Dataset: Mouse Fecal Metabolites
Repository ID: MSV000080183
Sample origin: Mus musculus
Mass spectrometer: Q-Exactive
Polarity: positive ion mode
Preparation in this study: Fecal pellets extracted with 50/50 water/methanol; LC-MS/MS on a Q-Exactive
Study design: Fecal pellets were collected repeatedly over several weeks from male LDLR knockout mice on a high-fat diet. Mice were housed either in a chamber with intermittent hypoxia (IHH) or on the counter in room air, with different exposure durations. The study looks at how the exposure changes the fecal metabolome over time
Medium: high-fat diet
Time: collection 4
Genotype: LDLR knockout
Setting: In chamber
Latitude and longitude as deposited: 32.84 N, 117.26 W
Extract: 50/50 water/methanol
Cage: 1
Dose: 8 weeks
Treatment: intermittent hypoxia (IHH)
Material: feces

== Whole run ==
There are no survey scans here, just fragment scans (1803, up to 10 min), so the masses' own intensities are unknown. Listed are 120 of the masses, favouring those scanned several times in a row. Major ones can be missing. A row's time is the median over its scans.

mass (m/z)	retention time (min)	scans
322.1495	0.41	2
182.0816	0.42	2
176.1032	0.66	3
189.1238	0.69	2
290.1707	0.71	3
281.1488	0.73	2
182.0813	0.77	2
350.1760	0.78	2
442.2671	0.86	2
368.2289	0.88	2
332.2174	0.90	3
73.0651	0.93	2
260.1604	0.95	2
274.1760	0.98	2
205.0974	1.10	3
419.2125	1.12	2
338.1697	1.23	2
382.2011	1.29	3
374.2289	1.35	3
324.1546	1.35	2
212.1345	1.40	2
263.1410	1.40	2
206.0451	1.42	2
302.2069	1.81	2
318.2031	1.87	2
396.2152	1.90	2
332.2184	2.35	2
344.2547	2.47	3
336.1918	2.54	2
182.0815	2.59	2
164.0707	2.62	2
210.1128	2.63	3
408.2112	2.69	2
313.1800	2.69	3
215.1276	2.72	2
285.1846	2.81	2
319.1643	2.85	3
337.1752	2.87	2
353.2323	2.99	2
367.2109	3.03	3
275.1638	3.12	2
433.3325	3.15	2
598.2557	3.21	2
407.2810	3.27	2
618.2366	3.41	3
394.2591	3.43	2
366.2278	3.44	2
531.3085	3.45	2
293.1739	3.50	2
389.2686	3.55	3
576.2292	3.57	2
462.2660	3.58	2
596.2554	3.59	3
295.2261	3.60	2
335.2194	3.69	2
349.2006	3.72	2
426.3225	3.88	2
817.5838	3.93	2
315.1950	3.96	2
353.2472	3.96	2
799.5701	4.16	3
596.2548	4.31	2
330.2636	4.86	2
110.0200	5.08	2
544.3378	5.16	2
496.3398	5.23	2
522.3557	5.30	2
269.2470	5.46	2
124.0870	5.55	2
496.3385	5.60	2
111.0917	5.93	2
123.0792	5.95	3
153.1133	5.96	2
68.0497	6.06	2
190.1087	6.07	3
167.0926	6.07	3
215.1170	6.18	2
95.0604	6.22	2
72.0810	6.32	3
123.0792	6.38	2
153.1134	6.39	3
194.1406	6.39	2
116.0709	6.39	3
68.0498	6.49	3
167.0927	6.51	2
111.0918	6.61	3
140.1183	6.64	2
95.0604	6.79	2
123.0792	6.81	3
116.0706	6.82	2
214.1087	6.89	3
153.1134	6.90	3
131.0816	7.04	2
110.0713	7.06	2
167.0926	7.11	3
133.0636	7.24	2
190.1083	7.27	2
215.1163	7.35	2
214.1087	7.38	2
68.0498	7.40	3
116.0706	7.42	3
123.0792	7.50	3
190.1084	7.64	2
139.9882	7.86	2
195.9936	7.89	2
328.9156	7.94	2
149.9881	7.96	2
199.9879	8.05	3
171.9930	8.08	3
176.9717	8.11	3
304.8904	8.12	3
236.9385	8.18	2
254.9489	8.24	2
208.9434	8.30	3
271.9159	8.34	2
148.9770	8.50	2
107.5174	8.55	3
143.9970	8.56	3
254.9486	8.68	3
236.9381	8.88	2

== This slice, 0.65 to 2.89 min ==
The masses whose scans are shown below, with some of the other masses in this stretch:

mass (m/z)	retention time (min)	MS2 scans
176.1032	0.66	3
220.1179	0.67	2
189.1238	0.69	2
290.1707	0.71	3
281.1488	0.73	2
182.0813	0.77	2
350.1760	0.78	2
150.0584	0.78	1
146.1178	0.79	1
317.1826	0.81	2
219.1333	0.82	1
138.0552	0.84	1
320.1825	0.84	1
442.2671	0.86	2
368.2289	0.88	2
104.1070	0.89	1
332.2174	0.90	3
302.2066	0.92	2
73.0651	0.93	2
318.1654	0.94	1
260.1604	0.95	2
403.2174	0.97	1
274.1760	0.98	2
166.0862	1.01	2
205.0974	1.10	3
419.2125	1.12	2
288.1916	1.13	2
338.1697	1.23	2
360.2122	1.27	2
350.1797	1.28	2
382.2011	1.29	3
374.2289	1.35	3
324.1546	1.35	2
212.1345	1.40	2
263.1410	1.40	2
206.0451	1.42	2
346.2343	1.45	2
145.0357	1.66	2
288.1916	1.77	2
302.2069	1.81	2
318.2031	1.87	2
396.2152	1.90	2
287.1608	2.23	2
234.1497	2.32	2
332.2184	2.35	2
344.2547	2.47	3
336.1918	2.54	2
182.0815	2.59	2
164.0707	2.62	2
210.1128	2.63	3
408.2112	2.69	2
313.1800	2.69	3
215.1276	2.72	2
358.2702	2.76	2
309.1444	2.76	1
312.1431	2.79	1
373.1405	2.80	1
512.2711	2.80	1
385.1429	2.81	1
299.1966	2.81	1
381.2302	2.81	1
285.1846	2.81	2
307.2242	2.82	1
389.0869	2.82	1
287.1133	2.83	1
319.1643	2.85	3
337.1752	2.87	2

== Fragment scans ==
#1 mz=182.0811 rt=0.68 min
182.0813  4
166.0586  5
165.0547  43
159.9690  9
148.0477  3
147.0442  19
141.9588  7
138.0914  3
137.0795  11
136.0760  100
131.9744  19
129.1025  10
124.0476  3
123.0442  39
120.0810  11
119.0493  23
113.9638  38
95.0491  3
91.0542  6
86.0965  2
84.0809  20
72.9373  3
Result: Formula C9H11NO3, ion [M+H]+. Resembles Tyrosine (NC(Cc1ccc(O)cc1)C(=O)O) but not peak for peak; possibly an isomer. (Carboxylic acids and derivatives).
Assigned peaks:
  91.0542: C7H7+ (loss of C2H5NO3)
  95.0491: C6H7O+ (loss of C3H5NO2)
  119.0493: C8H7O+ (loss of CH5NO2)
  123.0442: C7H7O2+ (loss of C2H5NO)
  136.0760: C8H10NO+ (loss of CH2O2)
  147.0442: C9H7O2+ (loss of H2O + NH3)
  165.0547: C9H9O3+ (loss of NH3)
  182.0813: C9H12NO3+ (precursor)

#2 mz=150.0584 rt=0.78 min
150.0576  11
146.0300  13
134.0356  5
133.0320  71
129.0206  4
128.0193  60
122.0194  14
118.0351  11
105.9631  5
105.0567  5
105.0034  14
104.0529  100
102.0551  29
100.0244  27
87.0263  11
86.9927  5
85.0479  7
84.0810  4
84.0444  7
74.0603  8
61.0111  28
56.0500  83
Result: [M+H]+ of C5H11NO2S: Methionine, CSCCC(N)C(=O)O. Class: Carboxylic acids and derivatives.
Assigned peaks:
  56.0500: C3H6N+ (loss of C2H6O2S)
  61.0111: C2H5S+ (loss of C3H7NO2)
  74.0603: C3H8NO+ (loss of C2H4OS)
  84.0444: C4H6NO+
  84.0810: C5H10N+ (loss of H2O2S)
  87.0263: C4H7S+ (loss of CH5NO2)
  102.0551: C4H8NO2+ (loss of CH4S)
  104.0529: C4H10NS+ (loss of CH2O2)
  133.0320: C5H9O2S+ (loss of NH3)
  150.0576: C5H12NO2S+ (precursor)
Candidates for C5H11NO2S [M+H]+, with the chance of each:
  Methionine, CSCCC(N)C(=O)O: 0.98
  other: 0.02

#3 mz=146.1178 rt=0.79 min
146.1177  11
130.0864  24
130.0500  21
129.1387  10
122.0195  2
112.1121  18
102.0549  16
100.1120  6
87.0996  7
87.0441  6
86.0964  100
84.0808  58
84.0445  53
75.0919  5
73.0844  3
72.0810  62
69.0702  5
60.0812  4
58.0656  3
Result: Composition C7H16NO2+; not identified further. Class: Carboxylic acids and derivatives.
Assigned peaks:
  60.0812: C3H10N+ (loss of C4H6O2)
  69.0702: C5H9+ (loss of C2H7NO2)
  72.0810: C4H10N+ (loss of C3H6O2)
  84.0445: C4H6NO+
  84.0808: C5H10N+ (loss of C2H6O2)
  86.0964: C5H12N+ (loss of C2H4O2)
  87.0441: C4H7O2+ (loss of C3H9N)
  100.1120: C6H14N+ (loss of CH2O2)
  102.0549: C4H8NO2+ (loss of C3H8)
  130.0864: C6H12NO2+ (loss of CH4)
  146.1177: C7H16NO2+ (precursor)

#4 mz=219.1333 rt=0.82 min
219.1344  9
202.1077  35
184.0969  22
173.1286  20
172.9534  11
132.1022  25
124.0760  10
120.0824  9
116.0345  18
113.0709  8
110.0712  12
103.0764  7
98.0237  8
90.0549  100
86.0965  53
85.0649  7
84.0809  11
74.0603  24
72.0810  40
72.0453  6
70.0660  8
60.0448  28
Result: Likely formula C9H18N2O4 ([M+H]+, ion C9H19N2O4+). Class: Carboxylic acids and derivatives.
Assigned peaks:
  60.0448: C2H6NO+
  70.0660: C4H8N+
  72.0453: C3H6NO+
  72.0810: C4H10N+
  74.0603: C3H8NO+
  84.0809: C5H10N+
  85.0649: C5H9O+
  86.0965: C5H12N+
  90.0549: C3H8NO2+
  98.0237: C4H4NO2+
  103.0764: C5H11O2+
  113.0709: C5H9N2O+
  116.0345: C4H6NO3+
  124.0760: C7H10NO+
  132.1022: C6H14NO2+ (loss of C3H5NO2)
  173.1286: C8H17N2O2+ (loss of CH2O2)
  184.0969: C9H14NO3+ (loss of H2O + NH3)
  202.1077: C9H16NO4+ (loss of NH3)
  219.1344: C9H19N2O4+ (precursor)
Candidates for C9H18N2O4 [M+H]+, with the chance of each:
  Ser-Ile, CCC(C)C(NC(=O)C(N)CO)C(=O)O: 0.08
  Serylleucine, CC(C)CC(NC(=O)C(N)CO)C(=O)O: 0.05
  other: 0.87

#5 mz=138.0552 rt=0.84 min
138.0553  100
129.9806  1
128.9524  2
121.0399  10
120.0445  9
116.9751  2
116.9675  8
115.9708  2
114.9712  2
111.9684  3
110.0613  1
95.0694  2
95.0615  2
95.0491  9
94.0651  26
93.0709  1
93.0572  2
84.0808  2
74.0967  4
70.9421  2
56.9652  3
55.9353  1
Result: Composition C7H8NO2+; not identified further.
Assigned peaks:
  94.0651: C6H8N+ (loss of CO2)
  95.0491: C6H7O+ (loss of HNCO)
  120.0445: C7H6NO+ (loss of H2O)
  138.0553: C7H8NO2+ (precursor)

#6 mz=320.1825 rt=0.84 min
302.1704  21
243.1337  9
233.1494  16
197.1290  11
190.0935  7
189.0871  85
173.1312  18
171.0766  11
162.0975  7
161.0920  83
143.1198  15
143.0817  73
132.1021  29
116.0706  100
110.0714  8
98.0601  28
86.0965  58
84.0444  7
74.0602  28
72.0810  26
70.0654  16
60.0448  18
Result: Likely formula C13H25N3O6 ([M+H]+, ion C13H26N3O6+). Class: Carboxylic acids and derivatives.
Assigned peaks:
  60.0448: C2H6NO+
  70.0654: C4H8N+
  72.0810: C4H10N+
  74.0602: C3H8NO+
  84.0444: C4H6NO+
  86.0965: C5H12N+
  98.0601: C5H8NO+
  110.0714: C5H8N3+
  116.0706: C5H10NO2+
  132.1021: C6H14NO2+
  143.0817: C6H11N2O2+
  161.0920: C6H13N2O3+
  171.0766: C7H11N2O3+
  189.0871: C7H13N2O4+
  197.1290: C10H17N2O2+
  233.1494: C10H21N2O4+ (loss of C3H5NO2)
  243.1337: C11H19N2O4+ (loss of C2H7NO2)
  302.1704: C13H24N3O5+ (loss of H2O)
Candidates for C13H25N3O6 [M+H]+, with the chance of each:
  Ser-Thr-Ile, CCC(C)C(NC(=O)C(NC(=O)C(N)CO)C(C)O)C(=O)O: 0.11
  Ser-Thr-Leu, CC(C)CC(NC(=O)C(NC(=O)C(N)CO)C(C)O)C(=O)O: 0.09
  other: 0.80

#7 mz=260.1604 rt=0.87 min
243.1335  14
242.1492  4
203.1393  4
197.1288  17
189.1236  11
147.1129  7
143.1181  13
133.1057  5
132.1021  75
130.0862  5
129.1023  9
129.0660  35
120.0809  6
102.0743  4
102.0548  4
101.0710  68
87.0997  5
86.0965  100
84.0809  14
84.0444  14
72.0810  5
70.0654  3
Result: Likely formula C11H21N3O4 ([M+H]+, ion C11H22N3O4+). Class: Carboxylic acids and derivatives.
Assigned peaks:
  72.0810: C4H10N+
  84.0444: C4H6NO+
  84.0809: C5H10N+
  86.0965: C5H12N+
  101.0710: C4H9N2O+
  120.0809: C8H10N+
  129.0660: C5H9N2O2+
  129.1023: C6H13N2O+
  130.0862: C6H12NO2+
  132.1021: C6H14NO2+
  143.1181: C7H15N2O+
  147.1129: C6H15N2O2+
  189.1236: C8H17N2O3+ (loss of C3H5NO)
  197.1288: C10H17N2O2+ (loss of CH5NO2)
  242.1492: C11H20N3O3+ (loss of H2O)
  243.1335: C11H19N2O4+ (loss of NH3)

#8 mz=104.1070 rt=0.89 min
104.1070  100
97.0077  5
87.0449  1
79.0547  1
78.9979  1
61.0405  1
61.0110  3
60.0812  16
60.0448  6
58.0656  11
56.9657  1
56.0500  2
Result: [M]+ of C5H14NO: Choline, C[N+](C)(C)CCO. Class: Organonitrogen compounds.
Assigned peaks:
  56.0500: C3H6N+
  58.0656: C3H8N+ dimethyliminium
  60.0448: C2H6NO+ (loss of C3H8)
  60.0812: C3H10N+ protonated trimethylamine
  104.1070: C5H14NO+ (precursor)
Candidates for C5H14NO [M]+, with the chance of each:
  Choline, C[N+](C)(C)CCO: 0.94
  other: 0.06

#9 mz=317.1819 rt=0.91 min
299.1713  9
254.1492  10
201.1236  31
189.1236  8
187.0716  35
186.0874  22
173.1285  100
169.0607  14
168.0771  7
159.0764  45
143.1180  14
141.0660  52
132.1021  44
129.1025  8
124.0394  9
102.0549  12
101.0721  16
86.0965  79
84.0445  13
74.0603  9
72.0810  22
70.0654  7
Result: Likely formula C13H24N4O5 ([M+H]+, ion C13H25N4O5+).
Assigned peaks:
  70.0654: C4H8N+
  72.0810: C4H10N+
  74.0603: C3H8NO+
  84.0445: C4H6NO+
  86.0965: C5H12N+
  101.0721: C4H9N2O+
  102.0549: C4H8NO2+
  124.0394: C6H6NO2+
  129.1025: C6H13N2O+
  132.1021: C6H14NO2+
  141.0660: C6H9N2O2+
  143.1180: C7H15N2O+
  159.0764: C6H11N2O3+
  168.0771: C7H10N3O2+
  169.0607: C7H9N2O3+
  173.1285: C8H17N2O2+
  186.0874: C7H12N3O3+
  187.0716: C7H11N2O4+
  189.1236: C8H17N2O3+
  201.1236: C9H17N2O3+
  254.1492: C12H20N3O3+ (loss of CH5NO2)
  299.1713: C13H23N4O4+ (loss of H2O)
Candidates for C13H24N4O5 [M+H]+, with the chance of each:
  Gln-Gly-Leu, CC(C)CC(NC(=O)CNC(=O)C(N)CCC(N)=O)C(=O)O: 0.05
  Gln-Gly-Ile, CCC(C)C(NC(=O)CNC(=O)C(N)CCC(N)=O)C(=O)O: 0.05
  other: 0.90

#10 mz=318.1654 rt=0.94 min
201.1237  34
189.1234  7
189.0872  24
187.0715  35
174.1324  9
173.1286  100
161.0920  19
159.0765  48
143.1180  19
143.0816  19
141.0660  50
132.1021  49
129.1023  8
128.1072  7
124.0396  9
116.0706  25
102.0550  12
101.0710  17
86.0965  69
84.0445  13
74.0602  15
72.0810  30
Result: Likely formula C13H23N3O6 ([M+H]+, ion C13H24N3O6+).
Assigned peaks:
  72.0810: C4H10N+
  74.0602: C3H8NO+
  84.0445: C4H6NO+
  86.0965: C5H12N+
  101.0710: C4H9N2O+
  102.0550: C4H8NO2+
  116.0706: C5H10NO2+
  124.0396: C6H6NO2+
  128.1072: C7H14NO+
  129.1023: C6H13N2O+
  132.1021: C6H14NO2+
  141.0660: C6H9N2O2+
  143.0816: C6H11N2O2+
  143.1180: C7H15N2O+
  159.0765: C6H11N2O3+
  161.0920: C6H13N2O3+
  173.1286: C8H17N2O2+
  187.0715: C7H11N2O4+
  189.0872: C7H13N2O4+
  189.1234: C8H17N2O3+
  201.1237: C9H17N2O3+

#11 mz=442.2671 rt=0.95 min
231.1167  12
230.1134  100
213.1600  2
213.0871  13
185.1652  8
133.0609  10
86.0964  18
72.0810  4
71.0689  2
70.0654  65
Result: Likely formula C20H35N5O6 ([M+H]+, ion C20H36N5O6+).
Assigned peaks:
  70.0654: C4H8N+
  72.0810: C4H10N+
  86.0964: C5H12N+
  133.0609: C4H9N2O3+
  185.1652: C10H21N2O+
  213.0871: C9H13N2O4+
  230.1134: C9H16N3O4+
Candidates for C20H35N5O6 [M+H]+, with the chance of each:
  CC(C)CC(N)C(=O)NC(C(=O)N1CCCC1C(=O)NC(CC(N)=O)C(=O)O)C(C)C (in silico): 0.07
  CCC(C)C(N)C(=O)NC(C(=O)N1CCCC1C(=O)NC(CC(N)=O)C(=O)O)C(C)C (in silico): 0.04
  other: 0.89

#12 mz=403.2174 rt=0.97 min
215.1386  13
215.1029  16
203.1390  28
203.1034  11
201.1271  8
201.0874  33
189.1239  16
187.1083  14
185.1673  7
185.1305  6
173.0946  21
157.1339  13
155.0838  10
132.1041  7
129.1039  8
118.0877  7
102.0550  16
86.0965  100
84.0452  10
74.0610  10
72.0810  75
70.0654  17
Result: Likely formula C17H30N4O7 ([M+H]+, ion C17H31N4O7+).
Assigned peaks:
  70.0654: C4H8N+
  72.0810: C4H10N+
  74.0610: C3H8NO+
  84.0452: C4H6NO+
  86.0965: C5H12N+
  102.0550: C4H8NO2+
  157.1339: C8H17N2O+
  173.0946: C10H11N3+•
  187.1083: C8H15N2O3+
  189.1239: C8H17N2O3+
  201.0874: C8H13N2O4+
  201.1271: C14H17O+
  203.1034: C8H15N2O4+
  203.1390: C9H19N2O3+
  215.1029: C9H15N2O4+
  215.1386: C10H19N2O3+

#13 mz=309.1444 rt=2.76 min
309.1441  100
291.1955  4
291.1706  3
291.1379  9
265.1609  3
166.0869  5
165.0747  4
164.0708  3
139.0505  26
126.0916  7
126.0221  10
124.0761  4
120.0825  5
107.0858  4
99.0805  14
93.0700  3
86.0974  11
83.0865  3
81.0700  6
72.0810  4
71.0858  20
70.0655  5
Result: Likely formula C15H20N2O5 ([M+H]+, ion C15H21N2O5+). This scan alone may not settle the call.
Assigned peaks:
  70.0655: C4H8N+
  71.0858: C5H11+
  72.0810: C4H10N+
  81.0700: C6H9+
  83.0865: C6H11+
  86.0974: C5H12N+
  93.0700: C7H9+
  99.0805: C6H11O+
  107.0858: C8H11+
  124.0761: C7H10NO+
  126.0916: C7H12NO+
  139.0505: C6H7N2O2+
  164.0708: C9H10NO2+
  165.0747: C6H13O5+
  166.0869: C9H12NO2+
  309.1441: C15H21N2O5+ (precursor)

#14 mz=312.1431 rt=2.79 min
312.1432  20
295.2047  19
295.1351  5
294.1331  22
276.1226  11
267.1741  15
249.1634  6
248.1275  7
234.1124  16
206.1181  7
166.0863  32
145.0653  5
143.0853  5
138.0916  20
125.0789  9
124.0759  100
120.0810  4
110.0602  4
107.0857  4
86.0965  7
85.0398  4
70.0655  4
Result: Best ion formula, uncertain: C15H22NO6+.
Assigned peaks:
  70.0655: C4H8N+
  86.0965: C5H12N+
  107.0857: C8H11+
  110.0602: C6H8NO+
  120.0810: C8H10N+
  124.0759: C7H10NO+
  138.0916: C8H12NO+
  143.0853: C11H11+
  145.0653: C10H9O+
  166.0863: C9H12NO2+
  206.1181: C12H16NO2+
  234.1124: C13H16NO3+ (loss of C2H6O3)
  248.1275: C14H18NO3+ (loss of CH2O2 + H2O)
  276.1226: C15H18NO4+ (loss of 2 H2O)
  294.1331: C15H20NO5+ (loss of H2O)
  312.1432: C15H22NO6+ (precursor)
Candidates for C15H21NO6 [M+H]+, with the chance of each:
  Domoic acid, CC(=CC=CC(C)C(=O)O)C1CNC(C(=O)O)C1CC(=O)O: 0.22
  other: 0.78

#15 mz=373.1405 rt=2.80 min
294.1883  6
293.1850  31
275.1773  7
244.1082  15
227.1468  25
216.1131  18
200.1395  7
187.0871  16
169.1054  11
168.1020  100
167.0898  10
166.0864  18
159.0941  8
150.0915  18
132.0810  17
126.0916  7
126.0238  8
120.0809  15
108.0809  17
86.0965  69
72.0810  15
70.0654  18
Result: Mass differences fit SO3 to 293.1850. Fragments with one fitting formula: 132.0810 C9H10N+, 120.0809 C8H10N+, 108.0809 C7H10N+, 86.0965 C5H12N+, 72.0810 C4H10N+, 70.0654 C4H8N+. Formula: undetermined. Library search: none.

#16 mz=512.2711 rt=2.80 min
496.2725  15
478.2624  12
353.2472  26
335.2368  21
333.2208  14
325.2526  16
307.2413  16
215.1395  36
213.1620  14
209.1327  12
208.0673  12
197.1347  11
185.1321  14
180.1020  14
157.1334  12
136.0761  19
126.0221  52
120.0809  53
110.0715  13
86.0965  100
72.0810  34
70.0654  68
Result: Best ion formula, uncertain: C26H42NO7S+. Class: Steroids and steroid derivatives. This scan alone may not settle the call.
Assigned peaks:
  70.0654: C4H8N+
  72.0810: C4H10N+
  86.0965: C5H12N+
  120.0809: C8H10N+
  126.0221: C2H8NO3S+
  136.0761: C8H10NO+
  180.1020: C10H14NO2+
  185.1321: C14H17+
  197.1347: C12H21S+
  209.1327: C16H17+
  307.2413: C23H31+
  325.2526: C23H33O+
  333.2208: C24H29O+
  335.2368: C24H31O+
  353.2472: C24H33O2+

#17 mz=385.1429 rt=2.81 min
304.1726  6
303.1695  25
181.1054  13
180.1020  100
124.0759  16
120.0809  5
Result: Fragments with one fitting formula: 120.0809 C8H10N+. Formula candidates: C17H25N2O6S+ 0.21. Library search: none.

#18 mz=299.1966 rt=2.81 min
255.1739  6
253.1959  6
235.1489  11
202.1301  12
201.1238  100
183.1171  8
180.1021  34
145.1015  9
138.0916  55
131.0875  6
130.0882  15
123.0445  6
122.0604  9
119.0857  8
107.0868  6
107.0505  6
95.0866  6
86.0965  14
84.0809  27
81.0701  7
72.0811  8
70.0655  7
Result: Best ion formula, uncertain: C15H27N2O4+.
Assigned peaks:
  70.0655: C4H8N+
  72.0811: C4H10N+
  81.0701: C6H9+
  84.0809: C5H10N+
  86.0965: C5H12N+
  95.0866: C7H11+
  107.0868: C8H11+
  119.0857: C9H11+
  122.0604: C7H8NO+
  123.0445: C7H7O2+
  138.0916: C8H12NO+
  145.1015: C11H13+
  180.1021: C10H14NO2+
  183.1171: C14H15+
  201.1238: C9H17N2O3+ (loss of C6H10O)

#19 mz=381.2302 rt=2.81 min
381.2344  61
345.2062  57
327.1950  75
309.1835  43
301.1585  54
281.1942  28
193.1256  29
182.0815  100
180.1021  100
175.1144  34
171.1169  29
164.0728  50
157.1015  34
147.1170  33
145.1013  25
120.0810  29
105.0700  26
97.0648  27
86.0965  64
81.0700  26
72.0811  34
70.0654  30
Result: Fragments with one fitting formula: 171.1169 C13H15+, 157.1015 C12H13+, 147.1170 C11H15+, 145.1013 C11H13+, 120.0810 C8H10N+, 105.0700 C8H9+, 86.0965 C5H12N+, 81.0700 C6H9+, 72.0811 C4H10N+, 70.0654 C4H8N+. Formula: undetermined. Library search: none.

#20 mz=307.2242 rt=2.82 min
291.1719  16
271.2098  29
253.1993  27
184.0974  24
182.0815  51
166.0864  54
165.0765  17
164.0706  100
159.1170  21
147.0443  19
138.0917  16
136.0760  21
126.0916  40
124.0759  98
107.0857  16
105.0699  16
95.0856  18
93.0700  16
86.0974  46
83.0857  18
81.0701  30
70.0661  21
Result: Fragments with one fitting formula: 107.0857 C8H11+, 105.0699 C8H9+, 95.0856 C7H11+, 93.0700 C7H9+, 86.0974 C5H12N+, 83.0857 C6H11+, 81.0701 C6H9+, 70.0661 C4H8N+. Formula: undetermined. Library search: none.

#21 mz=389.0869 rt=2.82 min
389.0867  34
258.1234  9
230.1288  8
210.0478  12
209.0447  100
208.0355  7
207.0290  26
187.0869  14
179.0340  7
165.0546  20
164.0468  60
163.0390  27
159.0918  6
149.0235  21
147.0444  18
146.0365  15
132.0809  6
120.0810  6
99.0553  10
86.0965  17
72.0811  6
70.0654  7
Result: Fragments with one fitting formula: 132.0809 C9H10N+, 120.0810 C8H10N+, 99.0553 C4H7N2O+, 86.0965 C5H12N+, 72.0811 C4H10N+, 70.0654 C4H8N+. Formula: undetermined. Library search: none.

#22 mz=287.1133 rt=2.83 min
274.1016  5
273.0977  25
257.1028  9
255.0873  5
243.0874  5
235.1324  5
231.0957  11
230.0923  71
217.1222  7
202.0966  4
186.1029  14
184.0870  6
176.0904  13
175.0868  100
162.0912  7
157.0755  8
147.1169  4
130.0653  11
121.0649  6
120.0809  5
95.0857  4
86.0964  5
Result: Best ion formula, uncertain: C14H15N4O3+.
Assigned peaks:
  95.0857: C7H11+
  120.0809: C8H10N+
  121.0649: C8H9O+
  130.0653: C9H8N+
  147.1169: C11H15+
  157.0755: C10H9N2+
  162.0912: C10H12NO+
  175.0868: C10H11N2O+
  184.0870: C11H10N3+
  186.1029: C11H12N3+
  230.0923: C12H12N3O2+ (loss of C2H3NO)
  243.0874: C12H11N4O2+ (loss of C2H4O)
  255.0873: C13H11N4O2+ (loss of CH4O)
  257.1028: C13H13N4O2+ (loss of CH2O)
  273.0977: C13H13N4O3+ (loss of CH2)

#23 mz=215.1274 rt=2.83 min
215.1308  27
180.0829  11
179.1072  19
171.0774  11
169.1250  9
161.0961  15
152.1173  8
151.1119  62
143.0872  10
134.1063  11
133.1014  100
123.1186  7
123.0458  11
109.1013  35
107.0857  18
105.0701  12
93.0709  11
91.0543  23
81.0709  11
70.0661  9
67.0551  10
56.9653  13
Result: A weak lead: FA 11:2;O2, C11H18O4, [M+H]+.
Assigned peaks:
  67.0551: C5H7+
  81.0709: C6H9+
  91.0543: C7H7+
  93.0709: C7H9+
  105.0701: C8H9+
  107.0857: C8H11+
  109.1013: C8H13+
  133.1014: C10H13+
  151.1119: C10H15O+ (loss of CH2O2 + H2O)
  161.0961: C11H13O+ (loss of 3 H2O)
  179.1072: C11H15O2+ (loss of 2 H2O)

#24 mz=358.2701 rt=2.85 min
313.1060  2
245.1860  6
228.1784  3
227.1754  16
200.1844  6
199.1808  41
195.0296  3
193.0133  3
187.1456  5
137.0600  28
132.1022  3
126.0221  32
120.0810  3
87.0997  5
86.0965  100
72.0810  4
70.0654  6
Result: Likely formula C18H35N3O4 ([M+H]+, ion C18H36N3O4+).
Assigned peaks:
  70.0654: C4H8N+
  72.0810: C4H10N+
  86.0965: C5H12N+
  137.0600: C8H9O2+
  187.1456: C9H19N2O2+
  199.1808: C11H23N2O+
  227.1754: C12H23N2O2+
  245.1860: C12H25N2O3+
Candidates for C18H35N3O4 [M+H]+, with the chance of each:
  Leu-leu-leu, CC(C)CC(N)C(=O)NC(CC(C)C)C(=O)NC(CC(C)C)C(=O)O: 0.15
  Ile-Ile-Ile, CCC(C)C(N)C(=O)NC(C(=O)NC(C(=O)O)C(C)CC)C(C)CC: 0.04
  other: 0.81

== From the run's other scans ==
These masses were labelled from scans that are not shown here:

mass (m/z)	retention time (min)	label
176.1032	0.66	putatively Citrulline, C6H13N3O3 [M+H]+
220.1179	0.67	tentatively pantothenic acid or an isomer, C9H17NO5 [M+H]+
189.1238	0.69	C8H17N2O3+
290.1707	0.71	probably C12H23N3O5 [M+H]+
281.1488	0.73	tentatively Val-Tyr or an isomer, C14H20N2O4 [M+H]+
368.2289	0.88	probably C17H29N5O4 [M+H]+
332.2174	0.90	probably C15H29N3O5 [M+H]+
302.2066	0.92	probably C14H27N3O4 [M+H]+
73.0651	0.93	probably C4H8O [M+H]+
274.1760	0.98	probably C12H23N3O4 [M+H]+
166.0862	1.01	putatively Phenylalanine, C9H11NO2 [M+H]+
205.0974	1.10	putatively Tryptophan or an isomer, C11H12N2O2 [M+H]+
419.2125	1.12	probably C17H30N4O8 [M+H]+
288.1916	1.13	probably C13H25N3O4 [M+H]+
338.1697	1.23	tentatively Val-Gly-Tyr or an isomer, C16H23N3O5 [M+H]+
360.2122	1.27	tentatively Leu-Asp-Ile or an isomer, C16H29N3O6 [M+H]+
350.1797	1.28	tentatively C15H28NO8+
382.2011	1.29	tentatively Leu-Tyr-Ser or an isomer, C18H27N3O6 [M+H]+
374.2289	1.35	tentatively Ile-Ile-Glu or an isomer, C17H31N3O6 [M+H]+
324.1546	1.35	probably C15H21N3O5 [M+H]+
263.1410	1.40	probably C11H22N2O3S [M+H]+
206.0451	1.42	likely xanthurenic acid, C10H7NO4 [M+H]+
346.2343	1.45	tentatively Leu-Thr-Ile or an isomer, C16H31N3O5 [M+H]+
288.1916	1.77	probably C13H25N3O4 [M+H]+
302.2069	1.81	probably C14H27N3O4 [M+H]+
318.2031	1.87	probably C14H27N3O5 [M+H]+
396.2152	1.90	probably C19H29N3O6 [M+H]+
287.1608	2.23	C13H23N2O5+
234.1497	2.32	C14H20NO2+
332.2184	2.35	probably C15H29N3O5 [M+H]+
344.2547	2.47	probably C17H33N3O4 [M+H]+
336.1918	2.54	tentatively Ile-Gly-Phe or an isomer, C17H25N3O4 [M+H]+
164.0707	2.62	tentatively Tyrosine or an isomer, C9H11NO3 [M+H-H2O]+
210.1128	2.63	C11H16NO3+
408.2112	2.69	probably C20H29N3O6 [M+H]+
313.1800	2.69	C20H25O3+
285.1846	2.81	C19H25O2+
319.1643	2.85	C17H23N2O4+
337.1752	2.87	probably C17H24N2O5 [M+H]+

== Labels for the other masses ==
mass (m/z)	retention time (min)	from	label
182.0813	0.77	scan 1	tentatively Tyrosine or an isomer, C9H11NO3 [M+H]+
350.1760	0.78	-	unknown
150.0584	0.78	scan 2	Methionine, C5H11NO2S [M+H]+
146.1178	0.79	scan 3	C7H16NO2+
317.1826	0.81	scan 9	probably C13H24N4O5 [M+H]+
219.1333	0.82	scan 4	probably C9H18N2O4 [M+H]+
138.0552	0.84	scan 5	C7H8NO2+
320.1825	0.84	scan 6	probably C13H25N3O6 [M+H]+
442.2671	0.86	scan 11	probably C20H35N5O6 [M+H]+
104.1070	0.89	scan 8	Choline, C5H14NO [M]+
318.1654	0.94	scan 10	probably C13H23N3O6 [M+H]+
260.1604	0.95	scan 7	probably C11H21N3O4 [M+H]+
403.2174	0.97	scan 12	probably C17H30N4O7 [M+H]+
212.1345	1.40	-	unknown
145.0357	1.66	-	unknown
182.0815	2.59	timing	probably [M+H]+ of the molecule that gives 164.0707 (tentatively Tyrosine or an isomer)
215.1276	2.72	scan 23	tentatively FA 11:2;O2, C11H18O4 [M+H]+
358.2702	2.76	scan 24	probably C18H35N3O4 [M+H]+
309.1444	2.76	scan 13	probably C15H20N2O5 [M+H]+
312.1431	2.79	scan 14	tentatively C15H22NO6+
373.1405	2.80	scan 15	unknown
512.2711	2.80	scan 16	tentatively C26H42NO7S+
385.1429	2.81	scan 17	unknown
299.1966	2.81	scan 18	tentatively C15H27N2O4+
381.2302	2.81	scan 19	unknown
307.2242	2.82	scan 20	unknown
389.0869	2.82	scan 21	unknown
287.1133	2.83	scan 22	tentatively C14H15N4O3+

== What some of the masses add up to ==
- At 2.62 min, 2 masses probably come from one molecule, tentatively Tyrosine or an isomer (C9H11NO3): 164.0707 [M+H-H2O]+ and 182.0815 [M+H]+.